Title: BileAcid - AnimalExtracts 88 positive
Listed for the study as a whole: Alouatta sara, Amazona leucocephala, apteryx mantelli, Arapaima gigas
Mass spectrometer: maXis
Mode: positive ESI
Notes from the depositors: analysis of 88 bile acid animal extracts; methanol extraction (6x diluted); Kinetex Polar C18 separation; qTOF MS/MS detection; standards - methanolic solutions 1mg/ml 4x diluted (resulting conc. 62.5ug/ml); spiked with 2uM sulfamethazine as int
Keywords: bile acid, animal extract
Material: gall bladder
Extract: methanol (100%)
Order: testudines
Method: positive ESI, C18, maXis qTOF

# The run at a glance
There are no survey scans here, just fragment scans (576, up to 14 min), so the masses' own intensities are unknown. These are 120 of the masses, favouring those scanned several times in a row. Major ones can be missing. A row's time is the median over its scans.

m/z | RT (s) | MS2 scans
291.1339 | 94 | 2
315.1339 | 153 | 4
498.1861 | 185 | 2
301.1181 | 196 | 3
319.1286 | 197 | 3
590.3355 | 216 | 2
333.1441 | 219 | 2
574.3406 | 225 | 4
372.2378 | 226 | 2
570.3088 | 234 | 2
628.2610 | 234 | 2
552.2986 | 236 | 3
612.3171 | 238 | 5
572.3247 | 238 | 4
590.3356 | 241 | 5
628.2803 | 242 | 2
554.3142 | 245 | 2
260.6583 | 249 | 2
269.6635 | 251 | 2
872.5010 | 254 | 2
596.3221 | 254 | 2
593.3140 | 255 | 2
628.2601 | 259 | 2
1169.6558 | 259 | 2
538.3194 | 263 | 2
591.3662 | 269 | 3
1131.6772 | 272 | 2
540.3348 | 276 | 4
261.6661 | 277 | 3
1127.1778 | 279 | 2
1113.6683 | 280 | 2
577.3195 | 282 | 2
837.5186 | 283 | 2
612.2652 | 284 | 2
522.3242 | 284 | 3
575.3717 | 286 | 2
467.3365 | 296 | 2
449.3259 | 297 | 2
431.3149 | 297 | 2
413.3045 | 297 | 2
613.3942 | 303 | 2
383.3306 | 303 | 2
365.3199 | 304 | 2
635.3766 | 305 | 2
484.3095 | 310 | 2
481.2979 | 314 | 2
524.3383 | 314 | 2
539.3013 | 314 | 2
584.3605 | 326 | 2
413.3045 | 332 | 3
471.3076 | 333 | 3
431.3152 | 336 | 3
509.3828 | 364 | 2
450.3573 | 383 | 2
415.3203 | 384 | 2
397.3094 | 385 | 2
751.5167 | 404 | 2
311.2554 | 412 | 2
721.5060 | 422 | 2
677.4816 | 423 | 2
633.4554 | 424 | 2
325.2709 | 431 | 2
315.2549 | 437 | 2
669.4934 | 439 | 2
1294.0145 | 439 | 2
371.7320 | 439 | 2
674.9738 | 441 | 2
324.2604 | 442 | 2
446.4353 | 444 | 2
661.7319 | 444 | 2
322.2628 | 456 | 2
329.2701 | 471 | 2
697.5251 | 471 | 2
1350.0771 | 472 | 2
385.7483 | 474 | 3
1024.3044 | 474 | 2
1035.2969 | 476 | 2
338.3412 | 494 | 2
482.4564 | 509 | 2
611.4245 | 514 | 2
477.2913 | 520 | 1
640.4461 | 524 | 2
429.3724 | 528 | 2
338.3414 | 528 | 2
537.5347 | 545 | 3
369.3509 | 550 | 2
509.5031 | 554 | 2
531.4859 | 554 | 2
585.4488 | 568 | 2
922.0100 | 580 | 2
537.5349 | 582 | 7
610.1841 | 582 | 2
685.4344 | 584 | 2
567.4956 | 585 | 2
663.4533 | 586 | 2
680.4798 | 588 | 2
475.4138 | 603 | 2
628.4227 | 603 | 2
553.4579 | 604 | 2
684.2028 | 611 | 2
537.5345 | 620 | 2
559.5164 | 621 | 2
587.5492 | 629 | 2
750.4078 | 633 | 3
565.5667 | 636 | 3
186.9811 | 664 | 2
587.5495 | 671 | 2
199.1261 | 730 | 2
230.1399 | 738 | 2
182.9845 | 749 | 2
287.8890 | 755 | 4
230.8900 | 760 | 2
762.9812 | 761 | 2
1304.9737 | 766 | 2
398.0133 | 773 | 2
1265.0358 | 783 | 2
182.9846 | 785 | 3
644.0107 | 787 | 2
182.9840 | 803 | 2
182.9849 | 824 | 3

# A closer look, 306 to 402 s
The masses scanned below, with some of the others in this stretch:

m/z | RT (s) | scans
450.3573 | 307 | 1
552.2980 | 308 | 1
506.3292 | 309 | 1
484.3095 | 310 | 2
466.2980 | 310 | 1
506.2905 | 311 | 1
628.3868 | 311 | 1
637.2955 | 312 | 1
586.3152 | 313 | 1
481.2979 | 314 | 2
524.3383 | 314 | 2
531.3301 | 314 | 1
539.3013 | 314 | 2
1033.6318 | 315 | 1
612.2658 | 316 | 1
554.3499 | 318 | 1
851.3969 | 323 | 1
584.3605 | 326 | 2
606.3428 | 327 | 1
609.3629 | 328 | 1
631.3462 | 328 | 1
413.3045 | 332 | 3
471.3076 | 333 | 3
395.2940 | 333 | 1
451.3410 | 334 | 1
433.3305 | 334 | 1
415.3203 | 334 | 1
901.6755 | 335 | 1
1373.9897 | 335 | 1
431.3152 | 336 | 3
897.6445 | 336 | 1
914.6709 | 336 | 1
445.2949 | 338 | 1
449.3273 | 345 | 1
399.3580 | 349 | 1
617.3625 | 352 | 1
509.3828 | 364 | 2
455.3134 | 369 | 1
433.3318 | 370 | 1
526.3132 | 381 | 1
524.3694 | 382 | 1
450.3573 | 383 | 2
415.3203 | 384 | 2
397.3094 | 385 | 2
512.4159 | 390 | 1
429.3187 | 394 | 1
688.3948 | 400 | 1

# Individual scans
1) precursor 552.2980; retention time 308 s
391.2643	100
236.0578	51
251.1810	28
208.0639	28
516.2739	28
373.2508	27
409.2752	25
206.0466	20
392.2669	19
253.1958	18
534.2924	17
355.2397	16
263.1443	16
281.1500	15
Tentative composition C29H46NO7S+.
Assigned peaks: m/z 208.0639 C7H14NO4S+ | m/z 236.0578 C8H14NO5S+ | m/z 355.2397 C27H31+ | m/z 373.2508 C27H33O+ | m/z 391.2643 C24H39O2S+ | m/z 409.2752 C24H41O3S+

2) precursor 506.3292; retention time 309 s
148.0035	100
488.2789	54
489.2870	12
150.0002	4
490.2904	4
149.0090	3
Ion C29H48NO4S+, likely [M+H-2H2O]+ of C29H51NO6S; structure open. Class: Steroids and steroid derivatives. A better scan would help confirm this.
Structure candidates for C29H51NO6S [M+H-2H2O]+, most likely first: 44% 3alpha,7alpha-dihydroxy-5beta-cholestan-26-oyl taurine, CC(CCCC(C)C1CCC2C3C(O)CC4CC(O)CCC4(C)C3CCC12C)C(=O)NCCS(=O)(=O)O | 56% something else

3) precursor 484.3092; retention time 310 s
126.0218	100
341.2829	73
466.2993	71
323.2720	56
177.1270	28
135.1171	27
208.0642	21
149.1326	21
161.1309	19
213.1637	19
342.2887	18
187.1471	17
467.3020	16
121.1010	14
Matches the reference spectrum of Taurolithocholic acid. Formula C26H45NO5S, ion [M+H]+, structure CC(CCC(=O)NCCS(=O)(=O)O)C1CCC2C3CCC4CC(O)CCC4(C)C3CCC12C. Belongs to Lipids and lipid-like molecules / Steroids and steroid derivatives.
Assigned peaks: m/z 121.1010 C9H13+ | m/z 126.0218 C2H8NO3S+ | m/z 135.1171 C10H15+ | m/z 149.1326 C11H17+ | m/z 177.1270 C12H17O+ | m/z 187.1471 C14H19+ | m/z 208.0642 C7H14NO4S+ (*C(C)CCC(=O)NCCS(=O)(=O)O) | m/z 213.1637 C16H21+ | m/z 323.2720 C24H35+ | m/z 341.2829 C24H37O+ | m/z 466.2993 C26H44NO4S+ (loss of H2O)

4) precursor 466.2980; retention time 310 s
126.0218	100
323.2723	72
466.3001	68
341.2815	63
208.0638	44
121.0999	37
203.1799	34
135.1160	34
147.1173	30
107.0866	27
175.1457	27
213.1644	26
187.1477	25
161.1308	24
Elutes with scan 3, and the two masses fit one molecule, C26H45NO5S, as [M+H]+ there and [M+H-H2O]+ here. So this ion is probably C26H44NO4S+.
Assigned peaks: m/z 121.0999 C9H13+ | m/z 126.0218 C2H8NO3S+ | m/z 135.1160 C10H15+ | m/z 147.1173 C11H15+ | m/z 187.1477 C14H19+ | m/z 203.1799 C15H23+ | m/z 208.0638 C7H14NO4S+ | m/z 323.2723 C24H35+ | m/z 466.3001 C26H44NO4S+ precursor

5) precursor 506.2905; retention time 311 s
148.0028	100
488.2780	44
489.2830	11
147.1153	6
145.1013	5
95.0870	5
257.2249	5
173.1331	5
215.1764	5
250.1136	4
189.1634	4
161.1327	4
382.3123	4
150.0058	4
Appears at about the same time as scan 3, and the two masses fit one molecule, C26H45NO5S, as [M+H]+ there and [M+Na]+ here. So this ion is probably C26H45NNaO5S+.
Assigned peaks: m/z 145.1013 C11H13+ | m/z 161.1327 C12H17+ | m/z 189.1634 C14H21+ | m/z 257.2249 C19H29+ | m/z 382.3123 C23H44NOS+ | m/z 488.2780 C26H43NNaO4S+ (loss of H2O)
Structure candidates for C26H45NO5S [M+Na]+, most likely first: 14% CC(CCC(=O)NCCS(=O)(=O)O)C1CCC2C3C(O)CC4CCCCC4(C)C3CCC12C | 3% Taurolithocholic acid, CC(CCC(=O)NCCS(=O)(=O)O)C1CCC2C3CCC4CC(O)CCC4(C)C3CCC12C | 83% something else

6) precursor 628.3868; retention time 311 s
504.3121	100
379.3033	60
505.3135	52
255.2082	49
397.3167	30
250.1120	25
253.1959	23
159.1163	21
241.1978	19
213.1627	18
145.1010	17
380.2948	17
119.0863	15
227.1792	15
Tentative composition C33H58NO8S+.
Assigned peaks: m/z 145.1010 C11H13+ | m/z 159.1163 C12H15+ | m/z 213.1627 C16H21+ | m/z 227.1792 C17H23+ | m/z 241.1978 C15H29S+ | m/z 505.3135 C29H45O7+

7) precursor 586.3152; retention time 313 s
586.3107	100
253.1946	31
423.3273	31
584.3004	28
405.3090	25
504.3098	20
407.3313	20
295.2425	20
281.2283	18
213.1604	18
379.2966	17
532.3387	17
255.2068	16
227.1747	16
Formula candidates: C28H48N3O8S+ 0.32.

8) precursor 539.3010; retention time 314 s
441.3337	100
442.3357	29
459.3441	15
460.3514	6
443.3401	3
Ion C27H48NaO7S+, likely [M+Na]+ of C27H48O7S; structure open. Class: Steroids and steroid derivatives.
Assigned peaks: m/z 441.3337 C27H46NaO3+ (loss of H2O4S) | m/z 459.3441 C27H48NaO4+ (loss of SO3)

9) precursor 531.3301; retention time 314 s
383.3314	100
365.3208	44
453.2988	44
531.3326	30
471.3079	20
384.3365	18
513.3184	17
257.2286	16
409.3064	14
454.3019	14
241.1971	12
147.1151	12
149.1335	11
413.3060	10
Tentative composition C31H47O7+.
Assigned peaks: m/z 365.3208 C27H41+ | m/z 383.3314 C27H43O+ | m/z 453.2988 C29H41O4+ (loss of C2H6O3) | m/z 471.3079 C29H43O5+ (loss of C2H4O2) | m/z 513.3184 C31H45O6+ (loss of H2O) | m/z 531.3326 C31H47O7+ precursor

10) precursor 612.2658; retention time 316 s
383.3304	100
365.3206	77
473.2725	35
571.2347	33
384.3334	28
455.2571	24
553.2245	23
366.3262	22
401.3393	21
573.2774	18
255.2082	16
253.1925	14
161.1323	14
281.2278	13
Fragments with one fitting formula: 161.1323 C12H17+.

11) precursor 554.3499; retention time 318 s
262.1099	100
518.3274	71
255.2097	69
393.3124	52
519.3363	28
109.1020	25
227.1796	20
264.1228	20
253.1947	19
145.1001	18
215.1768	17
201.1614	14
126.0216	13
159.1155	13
Ion formula C30H52NO6S+; adduct and structure open. Class: Steroids and steroid derivatives.
Assigned peaks: m/z 126.0216 C2H8NO3S+ | m/z 145.1001 C11H13+ | m/z 159.1155 C12H15+ | m/z 227.1796 C17H23+ | m/z 253.1947 C19H25+ | m/z 255.2097 C19H27+ | m/z 262.1099 C11H20NO4S+ | m/z 264.1228 C14H18NO4+ | m/z 518.3274 C30H48NO4S+ (loss of 2 H2O) | m/z 519.3363 C30H49NO4S+•

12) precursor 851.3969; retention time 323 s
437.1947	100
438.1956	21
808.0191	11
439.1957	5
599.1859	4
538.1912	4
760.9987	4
Tentative composition C48H60NaO12+.
Assigned peaks: m/z 437.1947 C26H29O6+ | m/z 439.1957 C22H31O9+ | m/z 599.1859 C32H32NaO10+

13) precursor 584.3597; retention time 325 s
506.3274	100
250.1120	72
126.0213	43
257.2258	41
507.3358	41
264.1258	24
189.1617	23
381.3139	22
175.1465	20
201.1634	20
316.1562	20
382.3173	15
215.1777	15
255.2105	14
Ion C31H54NO7S+, likely [M+H]+ of C31H53NO7S; structure open. Class: Steroids and steroid derivatives.
Assigned peaks: m/z 126.0213 C2H8NO3S+ | m/z 201.1634 C15H21+ | m/z 255.2105 C19H27+ | m/z 257.2258 C19H29+ | m/z 264.1258 C11H22NO4S+ | m/z 316.1562 C15H26NO4S+ | m/z 381.3139 C27H41O+ | m/z 506.3274 C29H48NO4S+ (loss of C2H6O3)

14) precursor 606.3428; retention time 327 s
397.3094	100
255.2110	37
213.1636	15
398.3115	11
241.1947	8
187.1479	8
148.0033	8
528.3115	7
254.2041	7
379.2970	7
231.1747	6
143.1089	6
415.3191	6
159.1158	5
Comes out with scan 13, and together they fit one molecule, C31H53NO7S, as [M+H]+ there and [M+Na]+ here. The ion is then C31H53NNaO7S+.
Assigned peaks: m/z 159.1158 C12H15+ | m/z 187.1479 C14H19+ | m/z 213.1636 C16H21+ | m/z 231.1747 C16H23O+ | m/z 241.1947 C18H25+ | m/z 255.2110 C19H27+ | m/z 379.2970 C25H40NaO+ | m/z 415.3191 C27H43O3+

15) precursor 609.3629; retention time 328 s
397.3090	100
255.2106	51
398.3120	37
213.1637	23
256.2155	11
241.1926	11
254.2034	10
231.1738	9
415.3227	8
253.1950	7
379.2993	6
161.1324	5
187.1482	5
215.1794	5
Ion C33H53O10+, likely [M+H]+ of C33H52O10; structure open. Class: Steroids and steroid derivatives.
Assigned peaks: m/z 161.1324 C12H17+ | m/z 187.1482 C14H19+ | m/z 213.1637 C16H21+ | m/z 215.1794 C16H23+ | m/z 231.1738 C16H23O+ | m/z 253.1950 C19H25+ | m/z 255.2106 C19H27+ | m/z 379.2993 C27H39O+ | m/z 397.3090 C27H41O2+

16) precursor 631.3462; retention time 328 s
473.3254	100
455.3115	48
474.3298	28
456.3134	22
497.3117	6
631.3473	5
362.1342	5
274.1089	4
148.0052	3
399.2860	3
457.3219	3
Appears at about the same time as scan 15, and the two masses fit one molecule, C33H52O10, as [M+H]+ there and [M+Na]+ here. The ion is then C33H52NaO10+.
Assigned peaks: m/z 455.3115 C27H44NaO4+ | m/z 473.3254 C29H45O5+ | m/z 497.3117 C27H45O8+ | m/z 631.3473 C33H52NaO10+ precursor

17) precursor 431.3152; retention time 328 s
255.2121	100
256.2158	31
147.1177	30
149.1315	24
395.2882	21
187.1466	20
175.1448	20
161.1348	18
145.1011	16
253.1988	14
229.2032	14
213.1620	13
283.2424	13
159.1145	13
Ion formula C27H43O4+; adduct and structure open. A better scan would help confirm this.

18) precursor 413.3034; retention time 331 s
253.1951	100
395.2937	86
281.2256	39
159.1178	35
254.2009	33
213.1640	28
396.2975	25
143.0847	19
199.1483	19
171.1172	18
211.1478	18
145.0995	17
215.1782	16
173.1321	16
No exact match. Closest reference: Anhydroscymnol, CC(CCC1OCC1CO)C1CCC2C3C(O)CC4CC(O)CCC4(C)C3CC(O)C12C ([M+H-2H2O]+ 415.3207), shifted by -2.0157 (-H2). Ion formula C27H41O3+. The formula is firmer than the structure.
Assigned peaks: m/z 143.0847 C11H11+ | m/z 171.1172 C13H15+ | m/z 173.1321 C13H17+ | m/z 199.1483 C15H19+ | m/z 211.1478 C16H19+ | m/z 213.1640 C16H21+ | m/z 215.1782 C16H23+ | m/z 253.1951 C19H25+ | m/z 281.2256 C21H29+ | m/z 395.2937 C27H39O2+ (loss of H2O)

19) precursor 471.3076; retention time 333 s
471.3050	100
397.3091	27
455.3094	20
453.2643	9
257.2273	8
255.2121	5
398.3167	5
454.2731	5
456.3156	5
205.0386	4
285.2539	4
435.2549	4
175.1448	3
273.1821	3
Tentative composition C27H44NaO5+.

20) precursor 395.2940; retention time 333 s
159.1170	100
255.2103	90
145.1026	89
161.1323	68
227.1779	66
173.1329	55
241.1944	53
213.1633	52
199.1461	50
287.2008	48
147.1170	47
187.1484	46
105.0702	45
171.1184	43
Tentative composition C27H39O2+.
Assigned peaks: m/z 105.0702 C8H9+ | m/z 147.1170 C11H15+ | m/z 159.1170 C12H15+ | m/z 161.1323 C12H17+ | m/z 173.1329 C13H17+ | m/z 187.1484 C14H19+ | m/z 213.1633 C16H21+ | m/z 227.1779 C17H23+ | m/z 241.1944 C18H25+ | m/z 255.2103 C19H27+ | m/z 287.2008 C19H27O2+
Structure candidates for C27H40O3 [M+H-H2O]+, most likely first: 10% Calcipotriol, C=C1C(=CC=C2CCCC3(C)C2CCC3C(C)C=CC(O)C2CC2)CC(O)CC1O | 90% something else

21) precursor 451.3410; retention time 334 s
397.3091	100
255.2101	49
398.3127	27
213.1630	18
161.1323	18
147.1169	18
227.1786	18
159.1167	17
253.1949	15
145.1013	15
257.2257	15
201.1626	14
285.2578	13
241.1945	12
Ion C27H47O5+, likely [M+H]+ of C27H46O5; structure open. Class: Steroids and steroid derivatives.
Assigned peaks: m/z 145.1013 C11H13+ | m/z 147.1169 C11H15+ | m/z 159.1167 C12H15+ | m/z 161.1323 C12H17+ | m/z 201.1626 C15H21+ | m/z 213.1630 C16H21+ | m/z 227.1786 C17H23+ | m/z 241.1945 C18H25+ | m/z 257.2257 C19H29+ | m/z 285.2578 C21H33+ | m/z 397.3091 C27H41O2+ (loss of 3 H2O)

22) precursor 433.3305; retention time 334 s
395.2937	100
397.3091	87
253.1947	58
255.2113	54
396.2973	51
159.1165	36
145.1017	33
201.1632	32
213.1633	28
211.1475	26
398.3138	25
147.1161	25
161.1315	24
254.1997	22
Comes out with scan 21, and together they fit one molecule, C27H46O5, as [M+H]+ there and [M+H-H2O]+ here. That would make the ion C27H45O4+.

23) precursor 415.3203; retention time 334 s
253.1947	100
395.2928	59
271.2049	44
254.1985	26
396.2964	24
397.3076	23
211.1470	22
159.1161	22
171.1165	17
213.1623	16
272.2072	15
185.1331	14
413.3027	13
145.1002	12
Comes out with scan 21, and the two masses fit one molecule, C27H46O5, as [M+H]+ there and [M+H-2H2O]+ here. The ion is then C27H43O3+.
Assigned peaks: m/z 145.1002 C11H13+ | m/z 159.1161 C12H15+ | m/z 171.1165 C13H15+ | m/z 211.1470 C16H19+ | m/z 213.1623 C16H21+ | m/z 253.1947 C19H25+ | m/z 271.2049 C19H27O+ | m/z 397.3076 C27H41O2+ (loss of H2O)

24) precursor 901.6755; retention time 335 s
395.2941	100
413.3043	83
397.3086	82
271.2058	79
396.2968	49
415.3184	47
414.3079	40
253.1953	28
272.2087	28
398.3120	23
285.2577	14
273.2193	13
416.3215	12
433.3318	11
Comes out with scan 21, and the two masses fit one molecule, C27H46O5, as [M+H]+ there and [2M+H]+ here. So this ion is probably C54H93O10+.
Assigned peaks: m/z 253.1953 C19H25+ | m/z 271.2058 C19H27O+ | m/z 285.2577 C21H33+ | m/z 395.2941 C27H39O2+ | m/z 397.3086 C27H41O2+ | m/z 413.3043 C27H41O3+ | m/z 415.3184 C27H43O3+ | m/z 433.3318 C27H45O4+
Structure candidates for C27H46O5 [2M+H]+, most likely first: 20% 3alpha,12alpha,22-Trihydroxy-5beta-cholestan-26-oic acid, CC(CCC(O)C(C)C1CCC2C3CCC4CC(O)CCC4(C)C3CC(O)C12C)C(=O)O | 4% CC(CCCC(C)C1C(O)CC2C3C(O)CC4CC(O)CCC4(C)C3CCC21C)C(=O)O | 76% something else

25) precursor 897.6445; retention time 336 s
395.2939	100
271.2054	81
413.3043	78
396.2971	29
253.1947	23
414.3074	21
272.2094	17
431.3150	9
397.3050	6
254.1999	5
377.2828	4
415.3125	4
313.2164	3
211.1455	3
Tentative composition C54H89O10+. Class: Steroids and steroid derivatives.
Assigned peaks: m/z 253.1947 C19H25+ | m/z 271.2054 C19H27O+ | m/z 395.2939 C27H39O2+ | m/z 413.3043 C27H41O3+ | m/z 431.3150 C27H43O4+
Structure candidates for C27H44O5 [2M+H]+, most likely first: 8% CC1CCC(C(C)C2CCC3C4C(O)CC5CC(O)CCC5(C)C4CC(O)C23C)OC1=O | 7% CC(=CCCC(C)C1CCC2C3C(O)CC4CC(O)CCC4(C)C3CC(O)C12C)C(=O)O | 85% something else

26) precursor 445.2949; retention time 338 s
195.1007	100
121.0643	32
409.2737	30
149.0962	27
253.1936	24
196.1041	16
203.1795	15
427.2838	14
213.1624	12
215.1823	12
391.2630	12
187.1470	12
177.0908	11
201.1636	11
Ion formula C27H41O5+; adduct and structure open.
Assigned peaks: m/z 121.0643 C8H9O+ | m/z 149.0962 C10H13O+ | m/z 177.0908 C11H13O2+ | m/z 187.1470 C14H19+ | m/z 195.1007 C11H15O3+ | m/z 201.1636 C15H21+ | m/z 203.1795 C15H23+ | m/z 213.1624 C16H21+ | m/z 253.1936 C19H25+ | m/z 391.2630 C27H35O2+ (loss of 3 H2O) | m/z 409.2737 C27H37O3+ (loss of 2 H2O) | m/z 427.2838 C27H39O4+ (loss of H2O)

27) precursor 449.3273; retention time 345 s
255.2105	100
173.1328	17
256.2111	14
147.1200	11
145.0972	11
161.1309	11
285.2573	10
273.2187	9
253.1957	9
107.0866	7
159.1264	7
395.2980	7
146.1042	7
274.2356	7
Fragments with one fitting formula: 173.1328 C13H17+, 145.0972 C6H13N2O2+.

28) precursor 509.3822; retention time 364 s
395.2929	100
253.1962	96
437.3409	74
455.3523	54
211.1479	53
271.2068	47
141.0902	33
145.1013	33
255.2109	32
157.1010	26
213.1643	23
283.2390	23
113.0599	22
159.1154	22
Ion C30H53O6+, likely [M+H]+ of C30H52O6; structure open. Class: Steroids and steroid derivatives.
Assigned peaks: m/z 113.0599 C6H9O2+ | m/z 141.0902 C8H13O2+ | m/z 145.1013 C11H13+ | m/z 157.1010 C12H13+ | m/z 211.1479 C16H19+ | m/z 255.2109 C19H27+ | m/z 395.2929 C27H39O2+ | m/z 437.3409 C30H45O2+ | m/z 455.3523 C30H47O3+ (loss of 3 H2O)

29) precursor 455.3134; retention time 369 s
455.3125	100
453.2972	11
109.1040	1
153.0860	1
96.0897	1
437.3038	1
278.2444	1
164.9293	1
Tentative composition C27H44NaO4+.

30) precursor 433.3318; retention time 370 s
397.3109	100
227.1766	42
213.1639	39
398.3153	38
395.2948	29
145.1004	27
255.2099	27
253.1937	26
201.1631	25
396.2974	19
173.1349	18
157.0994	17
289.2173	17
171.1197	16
Ion formula C27H45O4+; adduct and structure open.

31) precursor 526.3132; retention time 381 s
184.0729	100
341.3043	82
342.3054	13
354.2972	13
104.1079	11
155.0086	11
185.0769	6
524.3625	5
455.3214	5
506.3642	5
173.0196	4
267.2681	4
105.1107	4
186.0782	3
A weak lead: LPS 18:0, C24H48NO9P, [M+H]+.
Assigned peaks: m/z 173.0196 C3H10O6P+ | m/z 184.0729 C5H15NO4P+ | m/z 341.3043 C21H41O3+

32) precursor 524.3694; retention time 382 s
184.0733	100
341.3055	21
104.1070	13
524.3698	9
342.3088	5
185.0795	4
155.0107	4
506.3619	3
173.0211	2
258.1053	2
Lipid: LPC 18:0 (C26H54NO7P, [M+H]+). Branching and the place of the chain on the backbone are not determined.
Assigned peaks: m/z 104.1070 C5H14NO+ | m/z 184.0733 C5H15NO4P+ | m/z 341.3055 C21H41O3+ | m/z 524.3698 C26H55NO7P+ precursor

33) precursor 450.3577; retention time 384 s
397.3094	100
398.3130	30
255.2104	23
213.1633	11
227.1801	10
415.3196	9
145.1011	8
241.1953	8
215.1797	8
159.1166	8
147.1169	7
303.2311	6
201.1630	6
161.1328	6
Ion C27H48NO4+, likely [M+NH4]+ of C27H44O4; structure open. Class: Steroids and steroid derivatives.
Assigned peaks: m/z 145.1011 C11H13+ | m/z 147.1169 C11H15+ | m/z 159.1166 C12H15+ | m/z 161.1328 C12H17+ | m/z 201.1630 C15H21+ | m/z 213.1633 C16H21+ | m/z 215.1797 C16H23+ | m/z 241.1953 C18H25+ | m/z 303.2311 C20H31O2+ | m/z 397.3094 C27H41O2+ (loss of 2 H2O + NH3) | m/z 415.3196 C27H43O3+ (loss of H2O + NH3)
Structure candidates for C27H44O4 [M+NH4]+, most likely first: 17% 3beta,7alpha-Dihydroxy-5-cholestenoate, CC(CCCC(C)C1CCC2C3C(O)C=C4CC(O)CCC4(C)C3CCC12C)C(=O)O | 3% CC(CCCC(C)C1CCC2C3=CCC4CC(O)CCC4(C)C3CC(O)C21C)C(=O)O (in silico) | 80% something else

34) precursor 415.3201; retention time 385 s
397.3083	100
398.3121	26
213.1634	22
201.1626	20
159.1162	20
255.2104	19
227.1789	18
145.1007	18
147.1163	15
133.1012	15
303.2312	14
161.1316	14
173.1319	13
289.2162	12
Elutes with scan 33, and the two masses fit one molecule, C27H44O4, as [M+NH4]+ there and [M+H-H2O]+ here. Without that clue: [M+H-2H2O]+ of trihydroxycholestanoic acid (C27H46O5); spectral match. CC(CCCC(C)C1CCC2C3C(O)CC4CC(O)CCC4(C)C3CC(O)C12C)C(=O)O Regioisomers cannot be ruled out by MS2. Belongs to Lipids and lipid-like molecules / Steroids and steroid derivatives.
Assigned peaks: m/z 133.1012 C10H13+ | m/z 145.1007 C11H13+ | m/z 147.1163 C11H15+ | m/z 159.1162 C12H15+ | m/z 161.1316 C12H17+ | m/z 173.1319 C13H17+ | m/z 201.1626 C15H21+ | m/z 213.1634 C16H21+ | m/z 227.1789 C17H23+ | m/z 255.2104 C19H27+ | m/z 289.2162 C19H29O2+ | m/z 303.2312 C20H31O2+ | m/z 397.3083 C27H41O2+ (loss of H2O)

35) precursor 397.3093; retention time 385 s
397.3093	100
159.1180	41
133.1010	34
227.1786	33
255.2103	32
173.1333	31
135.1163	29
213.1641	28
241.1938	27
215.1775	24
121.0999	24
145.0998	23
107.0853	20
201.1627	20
Appears at about the same time as scan 33, and the two masses fit one molecule, C27H44O4, as [M+NH4]+ there and [M+H-2H2O]+ here. So this ion is probably C27H41O2+.
Assigned peaks: m/z 107.0853 C8H11+ | m/z 121.0999 C9H13+ | m/z 133.1010 C10H13+ | m/z 135.1163 C10H15+ | m/z 201.1627 C15H21+ | m/z 213.1641 C16H21+ | m/z 227.1786 C17H23+ | m/z 241.1938 C18H25+ | m/z 255.2103 C19H27+ | m/z 397.3093 C27H41O2+ precursor

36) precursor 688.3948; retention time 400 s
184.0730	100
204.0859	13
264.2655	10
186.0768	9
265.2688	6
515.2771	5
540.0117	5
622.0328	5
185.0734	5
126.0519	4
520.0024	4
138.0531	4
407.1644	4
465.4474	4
PC 30:9, C38H58NO8P, [M+H]+; phosphatidylcholine by its class-specific fragments. Only the total of carbons and double bonds is known.
Assigned peaks: m/z 184.0730 C5H15NO4P+ | m/z 204.0859 C8H14NO5+ | m/z 515.2771 C26H44O8P+

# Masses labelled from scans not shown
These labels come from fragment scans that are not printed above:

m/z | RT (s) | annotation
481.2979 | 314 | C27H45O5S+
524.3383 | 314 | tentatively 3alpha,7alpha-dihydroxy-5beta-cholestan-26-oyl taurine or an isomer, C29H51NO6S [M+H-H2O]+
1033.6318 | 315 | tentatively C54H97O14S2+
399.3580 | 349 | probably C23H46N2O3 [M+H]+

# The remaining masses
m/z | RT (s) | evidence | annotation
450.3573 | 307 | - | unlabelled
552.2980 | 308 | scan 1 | tentatively C29H46NO7S+
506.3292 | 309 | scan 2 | probably C29H51NO6S [M+H-2H2O]+
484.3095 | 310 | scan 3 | putatively Taurolithocholic acid, C26H45NO5S [M+H]+
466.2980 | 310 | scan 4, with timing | probably [M+H-H2O]+ of the molecule that gives 484.3095 (putatively Taurolithocholic acid)
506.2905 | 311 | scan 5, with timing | probably [M+Na]+ of the molecule that gives 484.3095 (putatively Taurolithocholic acid)
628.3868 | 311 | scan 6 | tentatively C33H58NO8S+
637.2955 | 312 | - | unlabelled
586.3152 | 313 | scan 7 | unlabelled
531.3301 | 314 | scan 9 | tentatively C31H47O7+
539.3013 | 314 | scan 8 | probably C27H48O7S [M+Na]+
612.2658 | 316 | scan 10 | unlabelled
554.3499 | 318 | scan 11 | C30H52NO6S+
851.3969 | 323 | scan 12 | tentatively C48H60NaO12+
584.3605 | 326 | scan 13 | probably C31H53NO7S [M+H]+
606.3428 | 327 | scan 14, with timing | probably [M+Na]+ of the molecule that gives 584.3605 (C31H53NO7S)
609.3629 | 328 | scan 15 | probably C33H52O10 [M+H]+
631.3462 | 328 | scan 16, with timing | probably [M+Na]+ of the molecule that gives 609.3629 (C33H52O10)
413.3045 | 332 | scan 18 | C27H41O3+
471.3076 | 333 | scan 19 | tentatively C27H44NaO5+
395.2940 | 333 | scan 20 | tentatively C27H39O2+
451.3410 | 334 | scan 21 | probably C27H46O5 [M+H]+
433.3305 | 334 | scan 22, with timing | probably [M+H-H2O]+ of the molecule that gives 451.3410 (C27H46O5)
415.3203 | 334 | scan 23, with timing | probably [M+H-2H2O]+ of the molecule that gives 451.3410 (C27H46O5)
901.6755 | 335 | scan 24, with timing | probably [2M+H]+ of the molecule that gives 451.3410 (C27H46O5)
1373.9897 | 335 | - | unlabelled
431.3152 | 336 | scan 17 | probably C27H43O4+
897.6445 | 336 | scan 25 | tentatively C54H89O10+
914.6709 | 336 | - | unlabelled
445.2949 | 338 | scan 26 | C27H41O5+
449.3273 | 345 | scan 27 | unlabelled
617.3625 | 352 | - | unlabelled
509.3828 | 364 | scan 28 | probably C30H52O6 [M+H]+
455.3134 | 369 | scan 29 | tentatively C27H44NaO4+
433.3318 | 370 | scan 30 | probably C27H45O4+
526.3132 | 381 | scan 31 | tentatively LPS 18:0, C24H48NO9P [M+H]+
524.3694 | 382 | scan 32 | LPC 18:0, C26H54NO7P [M+H]+
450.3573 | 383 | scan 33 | probably C27H44O4 [M+NH4]+
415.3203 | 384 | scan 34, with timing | putatively trihydroxycholestanoic acid, C27H46O5 [M+H-2H2O]+, though it may just be [M+H-H2O]+ of the molecule that gives 450.3573 (C27H44O4)
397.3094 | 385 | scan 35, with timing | probably [M+H-2H2O]+ of the molecule that gives 450.3573 (C27H44O4)
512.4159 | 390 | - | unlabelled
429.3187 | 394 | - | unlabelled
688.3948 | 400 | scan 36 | PC 30:9, C38H58NO8P [M+H]+

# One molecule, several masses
- At 310 s, 3 masses probably come from one molecule, putatively Taurolithocholic acid (C26H45NO5S): 484.3095 [M+H]+, 506.2905 [M+Na]+ and 466.2980 [M+H-H2O]+.
- At 326 s, 2 masses probably come from one molecule, C31H53NO7S: 584.3605 [M+H]+ and 606.3428 [M+Na]+.
- At 328 s, 2 masses probably come from one molecule, C33H52O10: 609.3629 [M+H]+ and 631.3462 [M+Na]+.
- At 334 s, 4 masses probably come from one molecule, C27H46O5: 451.3410 [M+H]+, 433.3305 [M+H-H2O]+, 415.3203 [M+H-2H2O]+ and 901.6755 [2M+H]+.
- At 383 s, 2 masses probably come from one molecule, C27H44O4: 450.3573 [M+NH4]+ and 397.3094 [M+H-2H2O]+.